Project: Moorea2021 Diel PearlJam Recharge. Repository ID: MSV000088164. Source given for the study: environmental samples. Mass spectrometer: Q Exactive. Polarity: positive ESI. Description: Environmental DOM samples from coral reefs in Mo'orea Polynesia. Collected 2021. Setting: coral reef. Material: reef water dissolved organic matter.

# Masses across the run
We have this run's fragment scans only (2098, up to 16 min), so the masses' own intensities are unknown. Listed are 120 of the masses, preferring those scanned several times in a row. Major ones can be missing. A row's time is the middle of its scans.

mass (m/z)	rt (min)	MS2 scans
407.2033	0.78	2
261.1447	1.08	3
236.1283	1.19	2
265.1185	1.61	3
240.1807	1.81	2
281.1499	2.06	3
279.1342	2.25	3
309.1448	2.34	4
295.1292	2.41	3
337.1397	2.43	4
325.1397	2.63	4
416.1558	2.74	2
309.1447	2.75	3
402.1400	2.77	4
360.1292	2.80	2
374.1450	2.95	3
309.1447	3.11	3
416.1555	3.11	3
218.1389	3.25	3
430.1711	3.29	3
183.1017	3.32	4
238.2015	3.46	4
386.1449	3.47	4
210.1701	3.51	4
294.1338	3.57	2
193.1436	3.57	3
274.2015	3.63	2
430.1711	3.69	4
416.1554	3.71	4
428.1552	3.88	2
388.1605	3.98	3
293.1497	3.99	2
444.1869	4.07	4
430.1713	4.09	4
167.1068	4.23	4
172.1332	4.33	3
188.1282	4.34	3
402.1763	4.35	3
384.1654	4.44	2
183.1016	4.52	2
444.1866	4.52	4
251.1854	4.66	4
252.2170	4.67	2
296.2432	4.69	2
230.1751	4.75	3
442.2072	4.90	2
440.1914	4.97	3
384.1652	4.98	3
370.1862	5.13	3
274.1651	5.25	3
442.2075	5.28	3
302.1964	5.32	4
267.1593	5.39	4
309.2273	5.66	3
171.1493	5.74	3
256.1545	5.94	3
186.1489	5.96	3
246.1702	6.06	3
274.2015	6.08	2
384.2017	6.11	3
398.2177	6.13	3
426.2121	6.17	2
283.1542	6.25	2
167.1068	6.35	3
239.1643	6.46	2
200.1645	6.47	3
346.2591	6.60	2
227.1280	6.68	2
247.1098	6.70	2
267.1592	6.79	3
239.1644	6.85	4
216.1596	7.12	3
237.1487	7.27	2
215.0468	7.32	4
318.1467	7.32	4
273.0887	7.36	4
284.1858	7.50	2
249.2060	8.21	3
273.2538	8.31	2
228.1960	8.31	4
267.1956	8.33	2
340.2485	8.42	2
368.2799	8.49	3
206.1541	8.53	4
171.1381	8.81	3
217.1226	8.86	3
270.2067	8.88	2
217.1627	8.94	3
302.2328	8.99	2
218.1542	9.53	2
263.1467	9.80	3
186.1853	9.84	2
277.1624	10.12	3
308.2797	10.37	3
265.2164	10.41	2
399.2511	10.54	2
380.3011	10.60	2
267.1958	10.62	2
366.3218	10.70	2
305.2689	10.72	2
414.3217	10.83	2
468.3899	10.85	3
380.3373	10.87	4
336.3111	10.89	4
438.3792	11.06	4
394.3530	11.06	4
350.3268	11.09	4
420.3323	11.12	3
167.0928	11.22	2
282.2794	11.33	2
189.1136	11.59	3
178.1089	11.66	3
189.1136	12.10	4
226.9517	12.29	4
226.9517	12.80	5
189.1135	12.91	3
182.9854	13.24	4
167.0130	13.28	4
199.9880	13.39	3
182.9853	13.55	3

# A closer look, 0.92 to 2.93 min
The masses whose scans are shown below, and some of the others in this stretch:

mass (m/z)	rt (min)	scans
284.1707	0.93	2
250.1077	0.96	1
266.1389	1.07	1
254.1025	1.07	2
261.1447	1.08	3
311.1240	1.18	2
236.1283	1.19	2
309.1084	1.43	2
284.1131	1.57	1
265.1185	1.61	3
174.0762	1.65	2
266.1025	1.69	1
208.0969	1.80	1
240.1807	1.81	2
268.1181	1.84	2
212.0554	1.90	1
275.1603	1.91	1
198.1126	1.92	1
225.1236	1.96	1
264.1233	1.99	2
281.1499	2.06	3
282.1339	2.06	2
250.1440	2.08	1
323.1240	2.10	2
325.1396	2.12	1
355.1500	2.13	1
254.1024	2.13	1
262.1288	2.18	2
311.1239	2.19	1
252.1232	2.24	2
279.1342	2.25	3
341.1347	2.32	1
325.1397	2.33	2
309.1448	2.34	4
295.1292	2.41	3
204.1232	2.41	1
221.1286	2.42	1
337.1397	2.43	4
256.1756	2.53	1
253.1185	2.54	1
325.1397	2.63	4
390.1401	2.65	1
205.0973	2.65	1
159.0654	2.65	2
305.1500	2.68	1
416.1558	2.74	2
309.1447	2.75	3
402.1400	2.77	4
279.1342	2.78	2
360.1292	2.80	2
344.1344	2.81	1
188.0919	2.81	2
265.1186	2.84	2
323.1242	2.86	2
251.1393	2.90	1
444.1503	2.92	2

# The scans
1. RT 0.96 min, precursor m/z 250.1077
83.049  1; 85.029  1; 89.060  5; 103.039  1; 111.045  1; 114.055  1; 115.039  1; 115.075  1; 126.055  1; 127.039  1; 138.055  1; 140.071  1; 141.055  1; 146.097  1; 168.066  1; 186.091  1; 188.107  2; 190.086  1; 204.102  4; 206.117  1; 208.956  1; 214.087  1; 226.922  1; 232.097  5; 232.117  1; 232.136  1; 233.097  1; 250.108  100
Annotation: Composition C13H16NO4+; not identified further. Estimated probability 0.99.
Fragment ions: m/z 250.108 precursor; m/z 232.097 C13H14NO3+ loss of H2O; m/z 214.087 C13H12NO2+ loss of 2 H2O; m/z 206.117 C12H16NO2+ loss of CO2; m/z 204.102 C12H14NO2+ loss of CH2O2; m/z 190.086 C11H12NO2+ loss of C2H4O2; m/z 188.107 C12H14NO+ loss of CH2O3; m/z 186.091 C12H12NO+ loss of CH2O2 + H2O; m/z 168.066 C8H10NO3+ loss of C5H6O; m/z 146.097 C10H12N+; m/z 141.055 C7H9O3+; m/z 140.071 C7H10NO2+; m/z 138.055 C7H8NO2+; m/z 127.039 C6H7O3+; m/z 126.055 C6H8NO2+; m/z 115.075 C6H11O2+; m/z 115.039 C5H7O3+; m/z 114.055 C5H8NO2+; m/z 111.045 C6H7O2+; m/z 103.039 C4H7O3+; m/z 89.060 C4H9O2+; m/z 85.029 C4H5O2+; m/z 83.049 C5H7O+

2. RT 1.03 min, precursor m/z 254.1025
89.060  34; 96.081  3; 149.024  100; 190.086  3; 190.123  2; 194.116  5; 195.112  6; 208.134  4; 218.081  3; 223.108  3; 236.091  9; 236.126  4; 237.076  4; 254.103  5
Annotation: Composition C12H16NO5+; not identified further. Estimated probability 0.99.
Structure candidates for C12H12O5 [M+NH4]+, most likely first: O=C1OCCOCCOC(=O)c2ccccc21 (0.23); not listed (0.77)
Fragment ions: m/z 254.103 precursor; m/z 236.091 C12H14NO4+ loss of H2O; m/z 149.024 C8H5O3+; m/z 89.060 C4H9O2+

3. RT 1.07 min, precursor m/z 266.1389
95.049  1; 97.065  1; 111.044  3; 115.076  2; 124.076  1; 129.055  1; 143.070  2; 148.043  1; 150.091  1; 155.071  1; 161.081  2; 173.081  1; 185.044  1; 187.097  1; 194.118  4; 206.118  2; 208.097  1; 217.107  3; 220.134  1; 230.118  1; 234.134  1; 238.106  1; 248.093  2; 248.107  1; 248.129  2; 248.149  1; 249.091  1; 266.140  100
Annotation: Composition C14H20NO4+; not identified further. Estimated probability 0.99.
Fragment ions: m/z 266.140 precursor; m/z 248.129 C14H18NO3+ loss of H2O; m/z 230.118 C14H16NO2+ loss of 2 H2O; m/z 220.134 C13H18NO2+ loss of CH2O2; m/z 208.097 C11H14NO3+ loss of C3H6O; m/z 206.118 C12H16NO2+ loss of C2H4O2; m/z 194.118 C11H16NO2+ loss of C3H4O2; m/z 187.097 C9H15O4+ loss of C5H5N; m/z 173.081 C8H13O4+ loss of C6H7N; m/z 161.081 C7H13O4+; m/z 155.071 C8H11O3+; m/z 150.091 C9H12NO+; m/z 143.070 C7H11O3+; m/z 129.055 C6H9O3+; m/z 124.076 C7H10NO+; m/z 115.076 C6H11O2+; m/z 111.044 C6H7O2+; m/z 97.065 C6H9O+; m/z 95.049 C6H7O+

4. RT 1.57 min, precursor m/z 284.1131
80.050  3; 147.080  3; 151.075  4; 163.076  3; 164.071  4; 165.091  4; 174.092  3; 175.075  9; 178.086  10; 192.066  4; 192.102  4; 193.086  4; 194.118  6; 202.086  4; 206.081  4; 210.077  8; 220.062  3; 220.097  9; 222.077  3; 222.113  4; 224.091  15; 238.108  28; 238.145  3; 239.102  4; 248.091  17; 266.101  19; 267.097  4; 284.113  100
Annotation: C13H18NO6+; most likely C13H17NO6 as [M+H]+. No structure assigned. Estimated probability 0.95. Likely class: Carboxylic acids and derivatives.
Structure candidates for C13H17NO6 [M+H]+, most likely first: CC(=CC=CC(=O)O)C1CNC(C(=O)O)C1CC(=O)O (in silico) (0.10); O=C(O)CC12OC3C=CCCOC3C1CNC2C(=O)O (0.03); not listed (0.87)
Fragment ions: m/z 284.113 precursor; m/z 248.091 C13H14NO4+ loss of 2 H2O; m/z 238.108 C12H16NO4+ loss of CH2O2; m/z 224.091 C11H14NO4+ loss of C2H4O2; m/z 222.113 C12H16NO3+ loss of CH2O3; m/z 222.077 C11H12NO4+ loss of C2H6O2; m/z 220.097 C12H14NO3+ loss of CH2O2 + H2O; m/z 220.062 C11H10NO4+; m/z 210.077 C10H12NO4+ loss of C3H6O2; m/z 206.081 C11H12NO3+ loss of C2H6O3; m/z 202.086 C12H12NO2+; m/z 194.118 C11H16NO2+ loss of C2H2O4; m/z 193.086 C11H13O3+ loss of C2H5NO3; m/z 192.102 C11H14NO2+ loss of C2H4O4; m/z 192.066 C10H10NO3+ loss of C3H8O3; m/z 178.086 C10H12NO2+; m/z 175.075 C11H11O2+; m/z 174.092 C11H12NO+; m/z 165.091 C10H13O2+; m/z 164.071 C9H10NO2+; m/z 163.076 C10H11O2+; m/z 151.075 C9H11O2+; m/z 147.080 C10H11O+; m/z 80.050 C5H6N+

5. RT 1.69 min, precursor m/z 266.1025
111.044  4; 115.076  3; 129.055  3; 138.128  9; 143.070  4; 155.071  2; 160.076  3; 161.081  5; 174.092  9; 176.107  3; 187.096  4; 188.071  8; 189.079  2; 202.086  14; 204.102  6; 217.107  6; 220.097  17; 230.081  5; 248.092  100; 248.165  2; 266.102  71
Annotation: C13H16NO5+; most likely C13H15NO5 as [M+H]+. No structure assigned. Estimated probability 0.88.
Fragment ions: m/z 266.102 precursor; m/z 248.092 C13H14NO4+ loss of H2O; m/z 230.081 C13H12NO3+ loss of 2 H2O; m/z 220.097 C12H14NO3+ loss of CH2O2; m/z 204.102 C12H14NO2+ loss of CH2O3; m/z 202.086 C12H12NO2+ loss of CH2O2 + H2O; m/z 188.071 C11H10NO2+ loss of C2H6O3; m/z 174.092 C11H12NO+ loss of C2H4O4; m/z 161.081 C7H13O4+; m/z 111.044 C6H7O2+

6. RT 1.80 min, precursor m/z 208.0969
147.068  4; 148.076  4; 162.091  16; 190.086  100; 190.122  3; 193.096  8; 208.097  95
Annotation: C11H14NO3+; most likely C11H13NO3 as [M+H]+. No structure assigned. Estimated probability 0.75.
Fragment ions: m/z 208.097 precursor; m/z 190.086 C11H12NO2+ loss of H2O; m/z 162.091 C10H12NO+ loss of CH2O2

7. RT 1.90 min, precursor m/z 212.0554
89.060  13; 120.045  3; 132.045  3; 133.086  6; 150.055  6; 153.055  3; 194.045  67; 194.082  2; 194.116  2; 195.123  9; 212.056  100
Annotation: C9H10NO5+; most likely C9H9NO5 as [M+H]+. No structure assigned. Estimated probability 0.77.
Fragment ions: m/z 212.056 precursor; m/z 194.045 C9H8NO4+ loss of H2O; m/z 153.055 C8H9O3+ loss of CHNO2; m/z 150.055 C8H8NO2+ loss of CH2O3; m/z 120.045 C7H6NO+ loss of C2H4O4

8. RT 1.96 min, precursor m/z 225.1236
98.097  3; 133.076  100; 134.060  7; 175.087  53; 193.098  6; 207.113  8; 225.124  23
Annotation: C11H17N2O3+; most likely C11H16N2O3 as [M+H]+. No structure assigned. Estimated probability 0.90. Likely class: Benzene and substituted derivatives.
Fragment ions: m/z 225.124 precursor; m/z 207.113 C11H15N2O2+ loss of H2O; m/z 193.098 C10H13N2O2+ loss of CH4O; m/z 175.087 C10H11N2O+; m/z 134.060 C8H8NO+ loss of C3H9NO2; m/z 133.076 C8H9N2+ loss of C3H8O3

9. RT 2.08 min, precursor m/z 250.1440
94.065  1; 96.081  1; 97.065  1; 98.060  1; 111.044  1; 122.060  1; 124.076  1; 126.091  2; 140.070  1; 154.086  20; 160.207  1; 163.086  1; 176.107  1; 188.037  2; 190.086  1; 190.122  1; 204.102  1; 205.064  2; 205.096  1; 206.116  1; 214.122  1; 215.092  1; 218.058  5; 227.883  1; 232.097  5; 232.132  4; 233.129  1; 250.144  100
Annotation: Composition C14H20NO3+; not identified further. Estimated probability 0.99.
Fragment ions: m/z 250.144 precursor; m/z 214.122 C14H16NO+ loss of 2 H2O; m/z 204.102 C12H14NO2+ loss of C2H6O; m/z 190.122 C12H16NO+ loss of C2H4O2; m/z 190.086 C11H12NO2+ loss of C3H8O; m/z 154.086 C8H12NO2+ loss of C6H8O; m/z 140.070 C7H10NO2+; m/z 126.091 C7H12NO+; m/z 124.076 C7H10NO+; m/z 122.060 C7H8NO+; m/z 111.044 C6H7O2+; m/z 98.060 C5H8NO+; m/z 94.065 C6H8N+

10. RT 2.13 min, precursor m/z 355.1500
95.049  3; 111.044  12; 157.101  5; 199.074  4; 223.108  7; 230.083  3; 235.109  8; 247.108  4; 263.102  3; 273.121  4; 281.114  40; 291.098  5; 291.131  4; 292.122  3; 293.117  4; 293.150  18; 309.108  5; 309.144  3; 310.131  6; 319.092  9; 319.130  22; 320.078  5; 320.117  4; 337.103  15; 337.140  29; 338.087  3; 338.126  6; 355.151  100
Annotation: C16H23N2O7+; most likely C16H22N2O7 as [M+H]+. No structure assigned. Estimated probability 0.77.
Fragment ions: m/z 355.151 precursor; m/z 337.140 C16H21N2O6+ loss of H2O; m/z 319.130 C16H19N2O5+ loss of 2 H2O; m/z 309.108 C14H17N2O6+ loss of C2H6O; m/z 293.150 C15H21N2O4+ loss of CH2O3; m/z 291.098 C14H15N2O5+; m/z 281.114 C13H17N2O5+ loss of C3H6O2; m/z 273.121 C12H19NO6+•; m/z 247.108 C13H15N2O3+; m/z 235.109 C12H15N2O3+; m/z 223.108 C11H15N2O3+; m/z 157.101 C12H13+; m/z 111.044 C6H7O2+; m/z 95.049 C6H7O+

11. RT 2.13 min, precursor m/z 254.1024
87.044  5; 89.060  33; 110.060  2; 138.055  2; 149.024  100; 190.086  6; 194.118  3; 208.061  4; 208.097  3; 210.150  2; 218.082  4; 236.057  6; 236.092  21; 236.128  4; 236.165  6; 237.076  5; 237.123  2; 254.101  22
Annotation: Composition C12H16NO5+; not identified further. Estimated probability 0.99.
Structure candidates for C12H12O5 [M+NH4]+, most likely first: O=C1OCCOCCOC(=O)c2ccccc21 (0.23); not listed (0.77)
Fragment ions: m/z 254.101 precursor; m/z 237.076 C12H13O5+ loss of NH3; m/z 236.092 C12H14NO4+ loss of H2O; m/z 218.082 C12H12NO3+ loss of 2 H2O; m/z 208.061 C10H10NO4+ loss of C2H6O; m/z 190.086 C11H12NO2+ loss of CH2O2 + H2O; m/z 149.024 C8H5O3+; m/z 89.060 C4H9O2+; m/z 87.044 C4H7O2+

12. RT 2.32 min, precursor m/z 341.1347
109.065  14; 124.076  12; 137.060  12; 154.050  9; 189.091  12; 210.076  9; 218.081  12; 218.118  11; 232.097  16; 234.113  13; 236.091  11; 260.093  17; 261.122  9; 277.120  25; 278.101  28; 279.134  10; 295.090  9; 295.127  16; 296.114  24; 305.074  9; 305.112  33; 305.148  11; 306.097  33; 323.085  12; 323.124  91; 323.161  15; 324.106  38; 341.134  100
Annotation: Composition C15H21N2O7+; not identified further. Estimated probability 0.99.
Fragment ions: m/z 341.134 precursor; m/z 323.124 C15H19N2O6+ loss of H2O; m/z 306.097 C15H16NO6+ loss of H2O + NH3; m/z 296.114 C14H18NO6+ loss of CH3NO; m/z 279.134 C14H19N2O4+ loss of CH2O3; m/z 260.093 C14H14NO4+; m/z 236.091 C12H14NO4+; m/z 234.113 C13H16NO3+; m/z 232.097 C13H14NO3+; m/z 218.118 C13H16NO2+; m/z 218.081 C12H12NO3+; m/z 210.076 C10H12NO4+; m/z 189.091 C12H13O2+; m/z 154.050 C7H8NO3+; m/z 137.060 C8H9O2+; m/z 124.076 C7H10NO+; m/z 109.065 C7H9O+

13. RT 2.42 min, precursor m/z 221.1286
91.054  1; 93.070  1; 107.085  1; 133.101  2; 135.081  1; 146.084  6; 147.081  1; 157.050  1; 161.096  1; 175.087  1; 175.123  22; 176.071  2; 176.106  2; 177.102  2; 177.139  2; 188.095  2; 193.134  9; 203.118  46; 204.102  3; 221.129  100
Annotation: Composition C12H17N2O2+; not identified further. Estimated probability 1.00.
Fragment ions: m/z 221.129 precursor; m/z 204.102 C12H14NO2+ loss of NH3; m/z 203.118 C12H15N2O+ loss of H2O; m/z 193.134 C11H17N2O+ loss of CO; m/z 175.123 C11H15N2+ loss of CH2O2; m/z 146.084 C9H10N2+•; m/z 133.101 C10H13+ loss of C2H4N2O2

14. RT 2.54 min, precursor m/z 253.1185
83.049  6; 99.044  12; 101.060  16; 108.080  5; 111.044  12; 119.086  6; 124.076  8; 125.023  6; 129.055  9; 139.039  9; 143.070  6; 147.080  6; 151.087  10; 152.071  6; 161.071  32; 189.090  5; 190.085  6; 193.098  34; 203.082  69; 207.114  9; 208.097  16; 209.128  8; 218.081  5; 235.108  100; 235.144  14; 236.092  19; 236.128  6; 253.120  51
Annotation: C12H17N2O4+; most likely C12H16N2O4 as [M+H]+. No structure assigned. Estimated probability 0.95.
Fragment ions: m/z 253.120 precursor; m/z 236.092 C12H14NO4+ loss of NH3; m/z 235.108 C12H15N2O3+ loss of H2O; m/z 218.081 C12H12NO3+ loss of H2O + NH3; m/z 209.128 C11H17N2O2+ loss of CO2; m/z 208.097 C11H14NO3+ loss of CH3NO; m/z 207.114 C11H15N2O2+ loss of CH2O2; m/z 203.082 C11H11N2O2+; m/z 193.098 C10H13N2O2+ loss of C2H4O2; m/z 161.071 C9H9N2O+ loss of C3H8O3; m/z 152.071 C8H10NO2+; m/z 151.087 C8H11N2O+; m/z 147.080 C10H11O+; m/z 143.070 C7H11O3+; m/z 139.039 C7H7O3+; m/z 129.055 C6H9O3+; m/z 125.023 C6H5O3+; m/z 124.076 C7H10NO+; m/z 119.086 C9H11+; m/z 111.044 C6H7O2+; m/z 108.080 C7H10N+; m/z 101.060 C5H9O2+; m/z 99.044 C5H7O2+; m/z 83.049 C5H7O+

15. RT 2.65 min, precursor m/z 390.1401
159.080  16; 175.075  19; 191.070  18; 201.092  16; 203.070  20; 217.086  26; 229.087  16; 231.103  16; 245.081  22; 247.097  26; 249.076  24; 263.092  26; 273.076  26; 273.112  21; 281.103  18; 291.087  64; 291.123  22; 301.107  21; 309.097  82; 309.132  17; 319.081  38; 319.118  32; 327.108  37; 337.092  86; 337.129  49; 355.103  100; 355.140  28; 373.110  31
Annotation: C16H24NO10+; most likely C16H20O10 as [M+NH4]+. No structure assigned. Estimated probability 0.99.
Fragment ions: m/z 355.103 C16H19O9+ loss of H2O + NH3; m/z 337.092 C16H17O8+ loss of 2 H2O + NH3; m/z 327.108 C15H19O8+ loss of CH5NO2; m/z 319.081 C16H15O7+; m/z 309.097 C15H17O7+; m/z 291.087 C15H15O6+; m/z 281.103 C14H17O6+; m/z 273.076 C15H13O5+; m/z 263.092 C14H15O5+; m/z 249.076 C13H13O5+; m/z 247.097 C14H15O4+; m/z 245.081 C14H13O4+; m/z 231.103 C14H15O3+; m/z 229.087 C14H13O3+; m/z 217.086 C13H13O3+; m/z 203.070 C12H11O3+; m/z 201.092 C13H13O2+; m/z 191.070 C11H11O3+; m/z 175.075 C11H11O2+; m/z 159.080 C11H11O+

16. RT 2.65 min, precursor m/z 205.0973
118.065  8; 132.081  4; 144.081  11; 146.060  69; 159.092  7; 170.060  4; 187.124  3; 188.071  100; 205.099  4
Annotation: [M+H]+, C11H12N2O2, NC(Cc1c[nH]c2ccccc12)C(=O)O, Tryptophan [level 2] Alternative with the same formula: O=C(O)CNCc1c[nH]c2ccccc12. (Organoheterocyclic compounds > Indoles and derivatives).
Fragment ions: m/z 205.099 precursor; m/z 188.071 C11H10NO2+ loss of NH3; m/z 170.060 C11H8NO+ loss of H2O + NH3; m/z 159.092 C10H11N2+ loss of CH2O2; m/z 146.060 C9H8NO+ loss of C2H5NO; m/z 144.081 C10H10N+ loss of CH3NO2; m/z 132.081 C9H10N+ loss of C2H3NO2; m/z 118.065 C8H8N+ loss of C3H5NO2

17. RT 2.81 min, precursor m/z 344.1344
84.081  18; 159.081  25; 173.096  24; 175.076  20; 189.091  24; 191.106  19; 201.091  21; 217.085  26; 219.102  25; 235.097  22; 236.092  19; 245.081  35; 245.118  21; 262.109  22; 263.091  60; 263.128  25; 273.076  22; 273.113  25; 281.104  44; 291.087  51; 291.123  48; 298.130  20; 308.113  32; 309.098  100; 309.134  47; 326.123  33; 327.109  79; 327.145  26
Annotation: Composition C15H22NO8+; not identified further. Estimated probability 1.00.
Fragment ions: m/z 326.123 C15H20NO7+ loss of H2O; m/z 309.098 C15H17O7+ loss of H2O + NH3; m/z 308.113 C15H18NO6+ loss of 2 H2O; m/z 298.130 C14H20NO6+ loss of CH2O2; m/z 291.087 C15H15O6+ loss of 2 H2O + NH3; m/z 273.076 C15H13O5+; m/z 245.081 C14H13O4+; m/z 236.092 C12H14NO4+; m/z 235.097 C13H15O4+; m/z 219.102 C13H15O3+; m/z 217.085 C13H13O3+; m/z 201.091 C13H13O2+; m/z 191.106 C12H15O2+; m/z 189.091 C12H13O2+; m/z 175.076 C11H11O2+; m/z 173.096 C12H13O+; m/z 159.081 C11H11O+

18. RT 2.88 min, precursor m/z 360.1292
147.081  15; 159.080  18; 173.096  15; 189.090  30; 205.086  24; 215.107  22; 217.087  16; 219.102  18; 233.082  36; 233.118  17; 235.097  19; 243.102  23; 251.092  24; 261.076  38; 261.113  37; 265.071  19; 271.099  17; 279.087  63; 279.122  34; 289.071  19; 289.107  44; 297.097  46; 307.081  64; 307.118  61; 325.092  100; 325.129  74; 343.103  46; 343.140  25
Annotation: C15H22NO9+; most likely C15H18O9 as [M+NH4]+. No structure assigned. Estimated probability 0.98.
Fragment ions: m/z 343.103 C15H19O9+ loss of NH3; m/z 325.092 C15H17O8+ loss of H2O + NH3; m/z 307.081 C15H15O7+ loss of 2 H2O + NH3; m/z 297.097 C14H17O7+ loss of CH5NO2; m/z 289.071 C15H13O6+; m/z 279.087 C14H15O6+; m/z 265.071 C13H13O6+; m/z 261.076 C14H13O5+; m/z 251.092 C13H15O5+; m/z 235.097 C13H15O4+; m/z 233.118 C14H17O3+; m/z 233.082 C13H13O4+; m/z 219.102 C13H15O3+; m/z 217.087 C13H13O3+; m/z 215.107 C14H15O2+; m/z 205.086 C12H13O3+; m/z 189.090 C12H13O2+; m/z 173.096 C12H13O+; m/z 159.080 C11H11O+; m/z 147.081 C10H11O+

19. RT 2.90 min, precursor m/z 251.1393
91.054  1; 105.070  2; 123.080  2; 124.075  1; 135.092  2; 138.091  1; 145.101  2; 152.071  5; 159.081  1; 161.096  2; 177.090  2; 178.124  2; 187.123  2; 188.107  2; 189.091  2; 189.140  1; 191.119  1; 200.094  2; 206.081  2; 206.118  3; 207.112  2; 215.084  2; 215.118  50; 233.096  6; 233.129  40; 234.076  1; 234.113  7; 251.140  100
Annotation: C13H19N2O3+; most likely C13H18N2O3 as [M+H]+. No structure assigned. Estimated probability 0.72.
Fragment ions: m/z 251.140 precursor; m/z 234.113 C13H16NO3+ loss of NH3; m/z 233.129 C13H17N2O2+ loss of H2O; m/z 215.118 C13H15N2O+ loss of 2 H2O; m/z 206.118 C12H16NO2+ loss of CH3NO; m/z 189.091 C12H13O2+ loss of CH6N2O; m/z 152.071 C8H10NO2+ loss of C5H9NO; m/z 135.092 C8H11N2+; m/z 105.070 C8H9+

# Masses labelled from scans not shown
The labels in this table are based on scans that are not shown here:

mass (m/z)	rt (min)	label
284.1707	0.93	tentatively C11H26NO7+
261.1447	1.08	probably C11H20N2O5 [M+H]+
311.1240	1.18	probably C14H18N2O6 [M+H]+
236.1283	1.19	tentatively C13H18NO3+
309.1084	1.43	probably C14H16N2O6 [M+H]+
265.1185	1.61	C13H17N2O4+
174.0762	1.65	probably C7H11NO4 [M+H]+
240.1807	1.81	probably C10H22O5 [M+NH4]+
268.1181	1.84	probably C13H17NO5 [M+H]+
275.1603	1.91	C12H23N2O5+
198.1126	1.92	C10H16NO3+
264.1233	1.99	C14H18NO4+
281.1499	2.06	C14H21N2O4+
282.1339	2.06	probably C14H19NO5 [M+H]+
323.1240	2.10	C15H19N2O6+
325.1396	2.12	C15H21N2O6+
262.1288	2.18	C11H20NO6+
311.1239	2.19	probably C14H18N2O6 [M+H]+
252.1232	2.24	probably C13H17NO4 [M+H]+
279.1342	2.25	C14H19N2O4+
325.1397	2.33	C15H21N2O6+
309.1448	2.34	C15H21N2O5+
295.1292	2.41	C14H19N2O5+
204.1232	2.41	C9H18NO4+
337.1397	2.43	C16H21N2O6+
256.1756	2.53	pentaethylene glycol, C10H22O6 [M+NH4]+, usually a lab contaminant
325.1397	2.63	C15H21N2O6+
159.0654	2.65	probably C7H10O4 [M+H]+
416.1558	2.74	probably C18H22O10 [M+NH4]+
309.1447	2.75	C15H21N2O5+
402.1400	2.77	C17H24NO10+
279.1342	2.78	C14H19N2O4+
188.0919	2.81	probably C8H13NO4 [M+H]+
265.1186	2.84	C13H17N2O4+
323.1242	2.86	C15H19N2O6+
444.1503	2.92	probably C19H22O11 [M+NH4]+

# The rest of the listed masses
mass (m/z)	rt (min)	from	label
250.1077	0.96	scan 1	C13H16NO4+
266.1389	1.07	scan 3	C14H20NO4+
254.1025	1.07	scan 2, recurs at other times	C12H16NO5+ (perhaps background, or a peak's tail)
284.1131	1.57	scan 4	probably C13H17NO6 [M+H]+
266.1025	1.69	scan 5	probably C13H15NO5 [M+H]+
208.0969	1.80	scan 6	probably C11H13NO3 [M+H]+
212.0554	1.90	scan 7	probably C9H9NO5 [M+H]+
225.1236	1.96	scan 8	probably C11H16N2O3 [M+H]+
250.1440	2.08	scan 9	C14H20NO3+
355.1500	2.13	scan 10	probably C16H22N2O7 [M+H]+
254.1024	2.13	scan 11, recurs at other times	C12H16NO5+ (perhaps background, or a peak's tail)
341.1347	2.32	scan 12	C15H21N2O7+
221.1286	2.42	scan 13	C12H17N2O2+
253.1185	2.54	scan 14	probably C12H16N2O4 [M+H]+
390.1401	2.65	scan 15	probably C16H20O10 [M+NH4]+
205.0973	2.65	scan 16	putatively Tryptophan or an isomer, C11H12N2O2 [M+H]+
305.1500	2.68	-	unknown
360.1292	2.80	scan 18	probably C15H18O9 [M+NH4]+
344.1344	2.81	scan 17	C15H22NO8+
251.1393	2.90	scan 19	probably C13H18N2O3 [M+H]+